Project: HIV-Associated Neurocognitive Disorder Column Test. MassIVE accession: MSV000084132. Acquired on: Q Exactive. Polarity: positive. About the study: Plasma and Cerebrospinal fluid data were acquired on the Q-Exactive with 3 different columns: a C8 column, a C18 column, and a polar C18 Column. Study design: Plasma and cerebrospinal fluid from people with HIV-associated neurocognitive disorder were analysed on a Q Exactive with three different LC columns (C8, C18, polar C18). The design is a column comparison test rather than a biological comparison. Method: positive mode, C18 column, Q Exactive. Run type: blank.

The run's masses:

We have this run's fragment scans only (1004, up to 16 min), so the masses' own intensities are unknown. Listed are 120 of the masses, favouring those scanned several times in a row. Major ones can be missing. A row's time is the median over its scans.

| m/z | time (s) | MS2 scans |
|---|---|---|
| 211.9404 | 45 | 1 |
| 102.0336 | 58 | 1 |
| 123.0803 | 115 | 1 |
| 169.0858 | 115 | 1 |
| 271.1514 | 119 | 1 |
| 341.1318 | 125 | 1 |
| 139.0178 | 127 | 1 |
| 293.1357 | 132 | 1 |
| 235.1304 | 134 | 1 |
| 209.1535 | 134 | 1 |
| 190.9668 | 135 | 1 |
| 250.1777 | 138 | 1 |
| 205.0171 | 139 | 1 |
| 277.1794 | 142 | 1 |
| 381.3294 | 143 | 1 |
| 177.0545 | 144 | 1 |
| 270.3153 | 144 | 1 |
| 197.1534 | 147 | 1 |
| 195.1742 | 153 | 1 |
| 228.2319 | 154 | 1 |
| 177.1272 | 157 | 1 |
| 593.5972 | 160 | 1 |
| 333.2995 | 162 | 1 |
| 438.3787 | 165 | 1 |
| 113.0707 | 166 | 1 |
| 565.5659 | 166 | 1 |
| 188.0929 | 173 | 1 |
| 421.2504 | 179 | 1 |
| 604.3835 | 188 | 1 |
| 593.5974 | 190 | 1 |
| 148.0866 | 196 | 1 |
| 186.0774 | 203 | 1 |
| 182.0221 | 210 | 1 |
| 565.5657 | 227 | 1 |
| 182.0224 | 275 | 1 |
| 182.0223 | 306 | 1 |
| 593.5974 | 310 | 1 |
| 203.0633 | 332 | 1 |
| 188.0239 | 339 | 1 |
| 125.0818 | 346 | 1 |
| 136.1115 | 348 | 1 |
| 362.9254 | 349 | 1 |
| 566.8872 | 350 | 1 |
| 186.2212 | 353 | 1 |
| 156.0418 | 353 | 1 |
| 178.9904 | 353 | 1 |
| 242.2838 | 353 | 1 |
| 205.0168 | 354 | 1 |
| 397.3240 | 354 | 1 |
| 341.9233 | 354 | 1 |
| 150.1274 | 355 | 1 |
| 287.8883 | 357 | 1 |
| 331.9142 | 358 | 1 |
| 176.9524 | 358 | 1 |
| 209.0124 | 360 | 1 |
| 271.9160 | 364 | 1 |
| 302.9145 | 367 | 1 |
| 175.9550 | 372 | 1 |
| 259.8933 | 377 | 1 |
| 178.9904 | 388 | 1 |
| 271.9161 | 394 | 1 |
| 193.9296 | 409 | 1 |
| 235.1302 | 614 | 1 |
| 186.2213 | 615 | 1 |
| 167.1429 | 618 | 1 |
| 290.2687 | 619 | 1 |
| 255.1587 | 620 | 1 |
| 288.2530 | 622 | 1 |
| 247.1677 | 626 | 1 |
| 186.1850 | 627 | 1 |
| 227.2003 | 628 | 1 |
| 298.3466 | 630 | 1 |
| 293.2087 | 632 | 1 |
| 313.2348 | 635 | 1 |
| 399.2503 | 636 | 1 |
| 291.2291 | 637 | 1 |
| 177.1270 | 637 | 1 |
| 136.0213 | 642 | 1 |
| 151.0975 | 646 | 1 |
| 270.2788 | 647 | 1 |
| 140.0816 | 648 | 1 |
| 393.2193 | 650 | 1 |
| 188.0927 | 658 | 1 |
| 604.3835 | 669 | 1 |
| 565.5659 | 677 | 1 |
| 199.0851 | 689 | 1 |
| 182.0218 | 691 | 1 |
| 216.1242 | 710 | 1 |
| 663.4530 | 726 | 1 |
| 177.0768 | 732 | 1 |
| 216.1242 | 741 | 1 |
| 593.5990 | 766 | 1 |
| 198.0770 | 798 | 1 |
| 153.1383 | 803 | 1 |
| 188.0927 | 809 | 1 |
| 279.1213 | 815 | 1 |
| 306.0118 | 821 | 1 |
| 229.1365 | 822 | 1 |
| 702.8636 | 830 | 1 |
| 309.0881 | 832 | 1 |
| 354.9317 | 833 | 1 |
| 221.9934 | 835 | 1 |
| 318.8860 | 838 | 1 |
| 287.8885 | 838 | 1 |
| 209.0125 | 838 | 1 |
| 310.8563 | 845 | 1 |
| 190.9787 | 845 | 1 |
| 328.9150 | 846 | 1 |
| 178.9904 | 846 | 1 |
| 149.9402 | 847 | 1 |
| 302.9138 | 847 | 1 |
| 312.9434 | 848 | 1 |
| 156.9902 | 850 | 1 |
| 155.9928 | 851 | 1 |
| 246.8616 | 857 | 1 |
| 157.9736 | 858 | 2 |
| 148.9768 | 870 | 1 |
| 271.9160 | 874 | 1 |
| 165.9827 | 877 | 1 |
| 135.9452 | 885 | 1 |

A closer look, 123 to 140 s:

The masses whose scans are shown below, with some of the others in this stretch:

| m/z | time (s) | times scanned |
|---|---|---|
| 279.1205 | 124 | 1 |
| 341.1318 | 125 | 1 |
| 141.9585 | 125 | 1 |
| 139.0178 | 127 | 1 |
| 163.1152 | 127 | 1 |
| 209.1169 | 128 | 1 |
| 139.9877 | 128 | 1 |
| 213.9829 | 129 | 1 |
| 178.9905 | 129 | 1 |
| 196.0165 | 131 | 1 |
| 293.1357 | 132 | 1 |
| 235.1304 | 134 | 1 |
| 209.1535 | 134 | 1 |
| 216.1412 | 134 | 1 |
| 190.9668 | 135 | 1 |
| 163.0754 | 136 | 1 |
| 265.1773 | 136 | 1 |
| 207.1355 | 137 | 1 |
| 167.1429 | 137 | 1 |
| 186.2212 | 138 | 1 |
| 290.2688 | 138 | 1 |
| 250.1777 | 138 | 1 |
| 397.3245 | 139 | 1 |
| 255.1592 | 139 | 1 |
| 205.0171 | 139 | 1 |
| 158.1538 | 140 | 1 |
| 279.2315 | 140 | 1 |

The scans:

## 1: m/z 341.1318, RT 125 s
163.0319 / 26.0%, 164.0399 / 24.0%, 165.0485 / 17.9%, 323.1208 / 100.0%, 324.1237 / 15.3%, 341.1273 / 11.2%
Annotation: Best ion formula, uncertain: C19H21N2O2S+. (p = 0.56).
Annotated peaks:
  341.1273 precursor
  323.1208 C19H19N2OS+ (loss of H2O)
  165.0485 C8H9N2S+
  164.0399 C8H8N2S+•
  163.0319 C8H7N2S+

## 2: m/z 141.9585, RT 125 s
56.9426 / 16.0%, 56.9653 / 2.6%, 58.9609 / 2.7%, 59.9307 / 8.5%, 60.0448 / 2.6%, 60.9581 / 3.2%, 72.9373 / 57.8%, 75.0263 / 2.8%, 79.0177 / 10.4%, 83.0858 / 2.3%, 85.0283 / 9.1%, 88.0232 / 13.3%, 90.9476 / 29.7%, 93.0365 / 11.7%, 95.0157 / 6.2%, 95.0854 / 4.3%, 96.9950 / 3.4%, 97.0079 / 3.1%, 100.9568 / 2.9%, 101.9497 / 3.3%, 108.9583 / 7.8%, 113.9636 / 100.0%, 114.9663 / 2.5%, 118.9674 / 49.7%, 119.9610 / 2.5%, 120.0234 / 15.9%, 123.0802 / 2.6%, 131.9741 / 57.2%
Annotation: Likely inorganic or metal-containing ion. (p = 0.80)

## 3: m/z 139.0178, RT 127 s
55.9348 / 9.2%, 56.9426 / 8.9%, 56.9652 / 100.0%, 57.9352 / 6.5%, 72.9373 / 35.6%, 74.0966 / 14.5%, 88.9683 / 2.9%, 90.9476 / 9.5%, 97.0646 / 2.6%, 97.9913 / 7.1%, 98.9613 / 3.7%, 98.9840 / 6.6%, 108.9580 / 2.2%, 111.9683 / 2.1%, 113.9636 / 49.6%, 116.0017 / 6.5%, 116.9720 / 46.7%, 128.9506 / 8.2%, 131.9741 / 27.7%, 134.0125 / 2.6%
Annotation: Likely inorganic or metal-containing ion. (p = 0.80)

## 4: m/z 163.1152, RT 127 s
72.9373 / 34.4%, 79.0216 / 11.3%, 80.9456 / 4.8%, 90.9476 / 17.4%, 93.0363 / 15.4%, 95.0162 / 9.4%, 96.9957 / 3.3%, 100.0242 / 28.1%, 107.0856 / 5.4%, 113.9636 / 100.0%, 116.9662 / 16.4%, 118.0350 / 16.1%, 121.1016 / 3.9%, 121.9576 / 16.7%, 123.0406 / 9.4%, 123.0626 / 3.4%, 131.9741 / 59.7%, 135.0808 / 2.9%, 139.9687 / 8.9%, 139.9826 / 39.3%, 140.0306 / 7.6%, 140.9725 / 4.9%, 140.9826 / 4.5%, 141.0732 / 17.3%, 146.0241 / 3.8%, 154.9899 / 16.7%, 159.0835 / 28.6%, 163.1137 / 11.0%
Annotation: Best ion formula, uncertain: C8H19OS+. The call may need more than this one scan. Much of the strong signal is not assigned to this ion.

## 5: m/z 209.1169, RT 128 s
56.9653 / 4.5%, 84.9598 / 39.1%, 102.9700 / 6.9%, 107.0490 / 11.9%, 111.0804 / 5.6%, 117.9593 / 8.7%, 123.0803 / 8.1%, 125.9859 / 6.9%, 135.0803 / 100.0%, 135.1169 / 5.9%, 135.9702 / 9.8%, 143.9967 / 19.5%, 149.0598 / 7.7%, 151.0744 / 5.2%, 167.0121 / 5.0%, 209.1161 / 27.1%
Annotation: Best ion formula, uncertain: C12H17O3+. The call may need more than this one scan. (p = 0.83).
Annotated peaks:
  209.1161 precursor
  151.0744 C9H11O2+ (loss of C3H6O)
  149.0598 C9H9O2+ (loss of C3H8O)
  135.1169 C10H15+ (loss of C2H2O3)
  135.0803 C9H11O+ (loss of C3H6O2)
  123.0803 C8H11O+ (loss of C4H6O2)
  111.0804 C7H11O+ (loss of C5H6O2)
  107.0490 C7H7O+

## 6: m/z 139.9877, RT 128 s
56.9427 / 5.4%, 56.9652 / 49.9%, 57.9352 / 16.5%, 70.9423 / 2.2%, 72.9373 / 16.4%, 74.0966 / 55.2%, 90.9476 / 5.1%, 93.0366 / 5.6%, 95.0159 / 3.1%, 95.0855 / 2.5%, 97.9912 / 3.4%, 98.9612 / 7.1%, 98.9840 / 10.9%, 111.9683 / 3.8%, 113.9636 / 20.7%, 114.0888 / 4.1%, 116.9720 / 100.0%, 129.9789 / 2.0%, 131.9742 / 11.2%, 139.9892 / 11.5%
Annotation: Likely inorganic or metal-containing ion. (p = 0.80)

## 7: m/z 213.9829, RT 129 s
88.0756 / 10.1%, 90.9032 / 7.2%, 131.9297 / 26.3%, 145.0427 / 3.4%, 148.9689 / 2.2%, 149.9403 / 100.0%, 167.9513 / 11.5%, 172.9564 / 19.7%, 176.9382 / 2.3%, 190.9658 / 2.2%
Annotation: Likely inorganic or metal-containing ion. (p = 0.80)

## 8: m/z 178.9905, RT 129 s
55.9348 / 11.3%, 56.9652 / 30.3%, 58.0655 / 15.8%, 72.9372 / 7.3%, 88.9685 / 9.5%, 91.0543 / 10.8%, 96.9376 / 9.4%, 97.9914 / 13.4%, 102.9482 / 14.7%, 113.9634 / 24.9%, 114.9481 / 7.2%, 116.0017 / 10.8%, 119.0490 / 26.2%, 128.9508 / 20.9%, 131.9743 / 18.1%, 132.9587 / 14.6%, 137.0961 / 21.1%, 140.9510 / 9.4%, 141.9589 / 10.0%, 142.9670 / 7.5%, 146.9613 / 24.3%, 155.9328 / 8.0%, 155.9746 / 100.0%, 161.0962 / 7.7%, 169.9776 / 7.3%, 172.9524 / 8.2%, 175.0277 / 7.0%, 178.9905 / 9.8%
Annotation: Likely inorganic or metal-containing ion. (p = 0.80)

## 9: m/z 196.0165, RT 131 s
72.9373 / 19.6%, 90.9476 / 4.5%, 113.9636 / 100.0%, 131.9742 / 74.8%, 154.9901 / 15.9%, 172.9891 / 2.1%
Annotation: Likely inorganic or metal-containing ion. (p = 0.80)

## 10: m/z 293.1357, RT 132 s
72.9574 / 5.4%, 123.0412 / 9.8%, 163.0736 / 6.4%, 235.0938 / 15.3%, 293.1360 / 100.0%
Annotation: Ion C14H22NaO5+, likely [M+Na]+ of C14H22O5; structure open. (p = 0.72).
Annotated peaks:
  293.1360 precursor
  235.0938 C11H16NaO4+ (loss of C3H6O)
  163.0736 C8H12NaO2+
  123.0412 C5H8NaO2+

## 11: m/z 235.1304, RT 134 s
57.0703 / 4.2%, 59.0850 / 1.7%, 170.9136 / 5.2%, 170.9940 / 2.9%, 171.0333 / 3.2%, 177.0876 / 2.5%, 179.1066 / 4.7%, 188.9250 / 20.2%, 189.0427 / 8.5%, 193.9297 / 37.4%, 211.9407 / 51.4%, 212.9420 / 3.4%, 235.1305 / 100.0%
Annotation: Best ion formula, uncertain: C12H20NaO3+. Another ion of the same compound would help confirm this.

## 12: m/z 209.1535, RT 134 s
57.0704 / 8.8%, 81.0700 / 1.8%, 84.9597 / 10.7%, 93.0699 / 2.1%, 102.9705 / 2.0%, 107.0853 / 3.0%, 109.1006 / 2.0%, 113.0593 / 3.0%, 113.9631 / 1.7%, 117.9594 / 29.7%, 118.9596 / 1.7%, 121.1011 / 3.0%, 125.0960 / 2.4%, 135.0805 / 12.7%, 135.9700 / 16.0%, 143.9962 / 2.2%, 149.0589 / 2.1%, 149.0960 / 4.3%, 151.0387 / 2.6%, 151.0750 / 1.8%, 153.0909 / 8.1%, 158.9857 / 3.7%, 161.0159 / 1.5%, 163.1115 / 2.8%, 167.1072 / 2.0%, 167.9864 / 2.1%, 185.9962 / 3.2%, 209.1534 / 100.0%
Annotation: Best ion formula, uncertain: C13H21O2+. The call may need more than this one scan.

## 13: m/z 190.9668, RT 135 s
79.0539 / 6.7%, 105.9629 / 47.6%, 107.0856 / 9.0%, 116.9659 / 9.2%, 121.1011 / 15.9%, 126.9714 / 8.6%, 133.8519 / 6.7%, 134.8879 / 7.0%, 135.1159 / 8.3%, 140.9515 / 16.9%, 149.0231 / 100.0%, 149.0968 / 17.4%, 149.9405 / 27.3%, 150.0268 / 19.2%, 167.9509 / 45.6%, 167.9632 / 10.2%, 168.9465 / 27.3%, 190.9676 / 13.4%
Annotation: Likely inorganic or metal-containing ion. (p = 0.80)

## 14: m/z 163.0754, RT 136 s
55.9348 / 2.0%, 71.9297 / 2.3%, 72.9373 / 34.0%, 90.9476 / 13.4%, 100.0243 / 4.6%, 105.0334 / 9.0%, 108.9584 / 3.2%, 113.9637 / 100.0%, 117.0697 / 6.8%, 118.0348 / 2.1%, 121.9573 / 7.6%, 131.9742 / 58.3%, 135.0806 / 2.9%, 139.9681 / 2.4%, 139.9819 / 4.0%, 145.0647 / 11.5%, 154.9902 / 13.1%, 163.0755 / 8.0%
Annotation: Best ion formula, uncertain: C10H11O2+. Much of the strong signal is not assigned to this ion.

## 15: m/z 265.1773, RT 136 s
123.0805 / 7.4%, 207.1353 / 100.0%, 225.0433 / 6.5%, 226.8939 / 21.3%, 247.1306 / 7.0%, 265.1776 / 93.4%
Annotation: Best ion formula, uncertain: C14H26NaO3+. (p = 0.88).
Annotated peaks:
  265.1776 precursor
  207.1353 C11H20NaO2+ (loss of C3H6O)
  123.0805 C8H11O+

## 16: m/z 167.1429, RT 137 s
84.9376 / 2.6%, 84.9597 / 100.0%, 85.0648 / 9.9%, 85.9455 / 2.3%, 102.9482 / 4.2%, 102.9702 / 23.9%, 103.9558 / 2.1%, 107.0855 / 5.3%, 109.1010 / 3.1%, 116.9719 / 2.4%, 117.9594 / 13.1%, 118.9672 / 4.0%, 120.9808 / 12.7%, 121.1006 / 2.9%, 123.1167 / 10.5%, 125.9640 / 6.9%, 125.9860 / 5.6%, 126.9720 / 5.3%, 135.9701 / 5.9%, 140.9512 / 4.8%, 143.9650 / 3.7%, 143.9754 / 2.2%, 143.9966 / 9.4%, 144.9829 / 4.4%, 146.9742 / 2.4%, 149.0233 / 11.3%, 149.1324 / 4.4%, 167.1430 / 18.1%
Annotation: Ion C11H19O+, likely [M+H]+ of C11H18O; structure open. Much of the strong signal is not assigned to this ion.

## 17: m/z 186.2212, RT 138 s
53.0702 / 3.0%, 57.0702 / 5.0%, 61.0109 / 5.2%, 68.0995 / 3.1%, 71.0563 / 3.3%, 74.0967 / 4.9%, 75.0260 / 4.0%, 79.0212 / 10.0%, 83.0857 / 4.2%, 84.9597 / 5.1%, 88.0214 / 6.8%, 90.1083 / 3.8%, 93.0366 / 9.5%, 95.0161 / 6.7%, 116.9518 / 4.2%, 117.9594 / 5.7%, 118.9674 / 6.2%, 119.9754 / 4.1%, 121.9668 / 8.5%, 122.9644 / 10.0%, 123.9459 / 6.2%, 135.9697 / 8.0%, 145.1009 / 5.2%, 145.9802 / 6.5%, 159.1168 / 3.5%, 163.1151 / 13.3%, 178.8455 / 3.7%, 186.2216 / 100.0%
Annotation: Best ion formula, uncertain: C12H28N+.

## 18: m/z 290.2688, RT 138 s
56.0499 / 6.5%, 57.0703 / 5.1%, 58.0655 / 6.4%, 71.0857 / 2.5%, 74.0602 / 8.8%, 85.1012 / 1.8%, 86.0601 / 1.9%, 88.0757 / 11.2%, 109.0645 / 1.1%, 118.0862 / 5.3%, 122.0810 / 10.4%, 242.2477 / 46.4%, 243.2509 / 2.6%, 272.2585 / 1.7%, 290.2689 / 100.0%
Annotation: Ion formula C16H36NO3+; adduct and structure open. (p = 0.99).
Annotated peaks:
  290.2689 precursor
  242.2477 C15H32NO+ (loss of CH4O2)
  122.0810 C4H12NO3+
  118.0862 C5H12NO2+
  88.0757 C4H10NO+
  86.0601 C4H8NO+
  74.0602 C3H8NO+
  71.0857 C5H11+
  58.0655 C3H8N+
  57.0703 C4H9+
  56.0499 C3H6N+

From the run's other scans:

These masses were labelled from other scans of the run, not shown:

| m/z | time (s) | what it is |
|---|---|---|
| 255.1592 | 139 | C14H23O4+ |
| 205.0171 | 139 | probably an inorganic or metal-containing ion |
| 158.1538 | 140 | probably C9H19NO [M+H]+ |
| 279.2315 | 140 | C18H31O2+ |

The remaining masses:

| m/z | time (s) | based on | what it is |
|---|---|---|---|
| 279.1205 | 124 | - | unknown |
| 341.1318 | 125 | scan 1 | tentatively C19H21N2O2S+ |
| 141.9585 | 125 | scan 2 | probably an inorganic or metal-containing ion |
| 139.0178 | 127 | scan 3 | probably an inorganic or metal-containing ion |
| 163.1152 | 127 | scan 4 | tentatively C8H19OS+ (the spectrum may be mixed) |
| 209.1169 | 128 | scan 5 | tentatively C12H17O3+ |
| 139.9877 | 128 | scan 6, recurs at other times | probably an inorganic or metal-containing ion (perhaps background, or a peak's tail) |
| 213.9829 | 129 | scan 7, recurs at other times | probably an inorganic or metal-containing ion (perhaps background, or a peak's tail) |
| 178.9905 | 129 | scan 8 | probably an inorganic or metal-containing ion |
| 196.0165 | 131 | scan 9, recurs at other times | probably an inorganic or metal-containing ion (perhaps background, or a peak's tail) |
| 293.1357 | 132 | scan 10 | probably C14H22O5 [M+Na]+ |
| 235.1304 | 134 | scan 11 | tentatively C12H20NaO3+ |
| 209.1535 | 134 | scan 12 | tentatively C13H21O2+ |
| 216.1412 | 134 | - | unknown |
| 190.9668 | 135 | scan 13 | probably an inorganic or metal-containing ion |
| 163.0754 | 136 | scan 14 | tentatively C10H11O2+ (the spectrum may be mixed) |
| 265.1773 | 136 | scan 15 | tentatively C14H26NaO3+ |
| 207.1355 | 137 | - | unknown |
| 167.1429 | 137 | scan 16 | probably C11H18O [M+H]+ (the spectrum may be mixed) |
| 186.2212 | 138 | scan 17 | tentatively C12H28N+ |
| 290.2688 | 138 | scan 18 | C16H36NO3+ |
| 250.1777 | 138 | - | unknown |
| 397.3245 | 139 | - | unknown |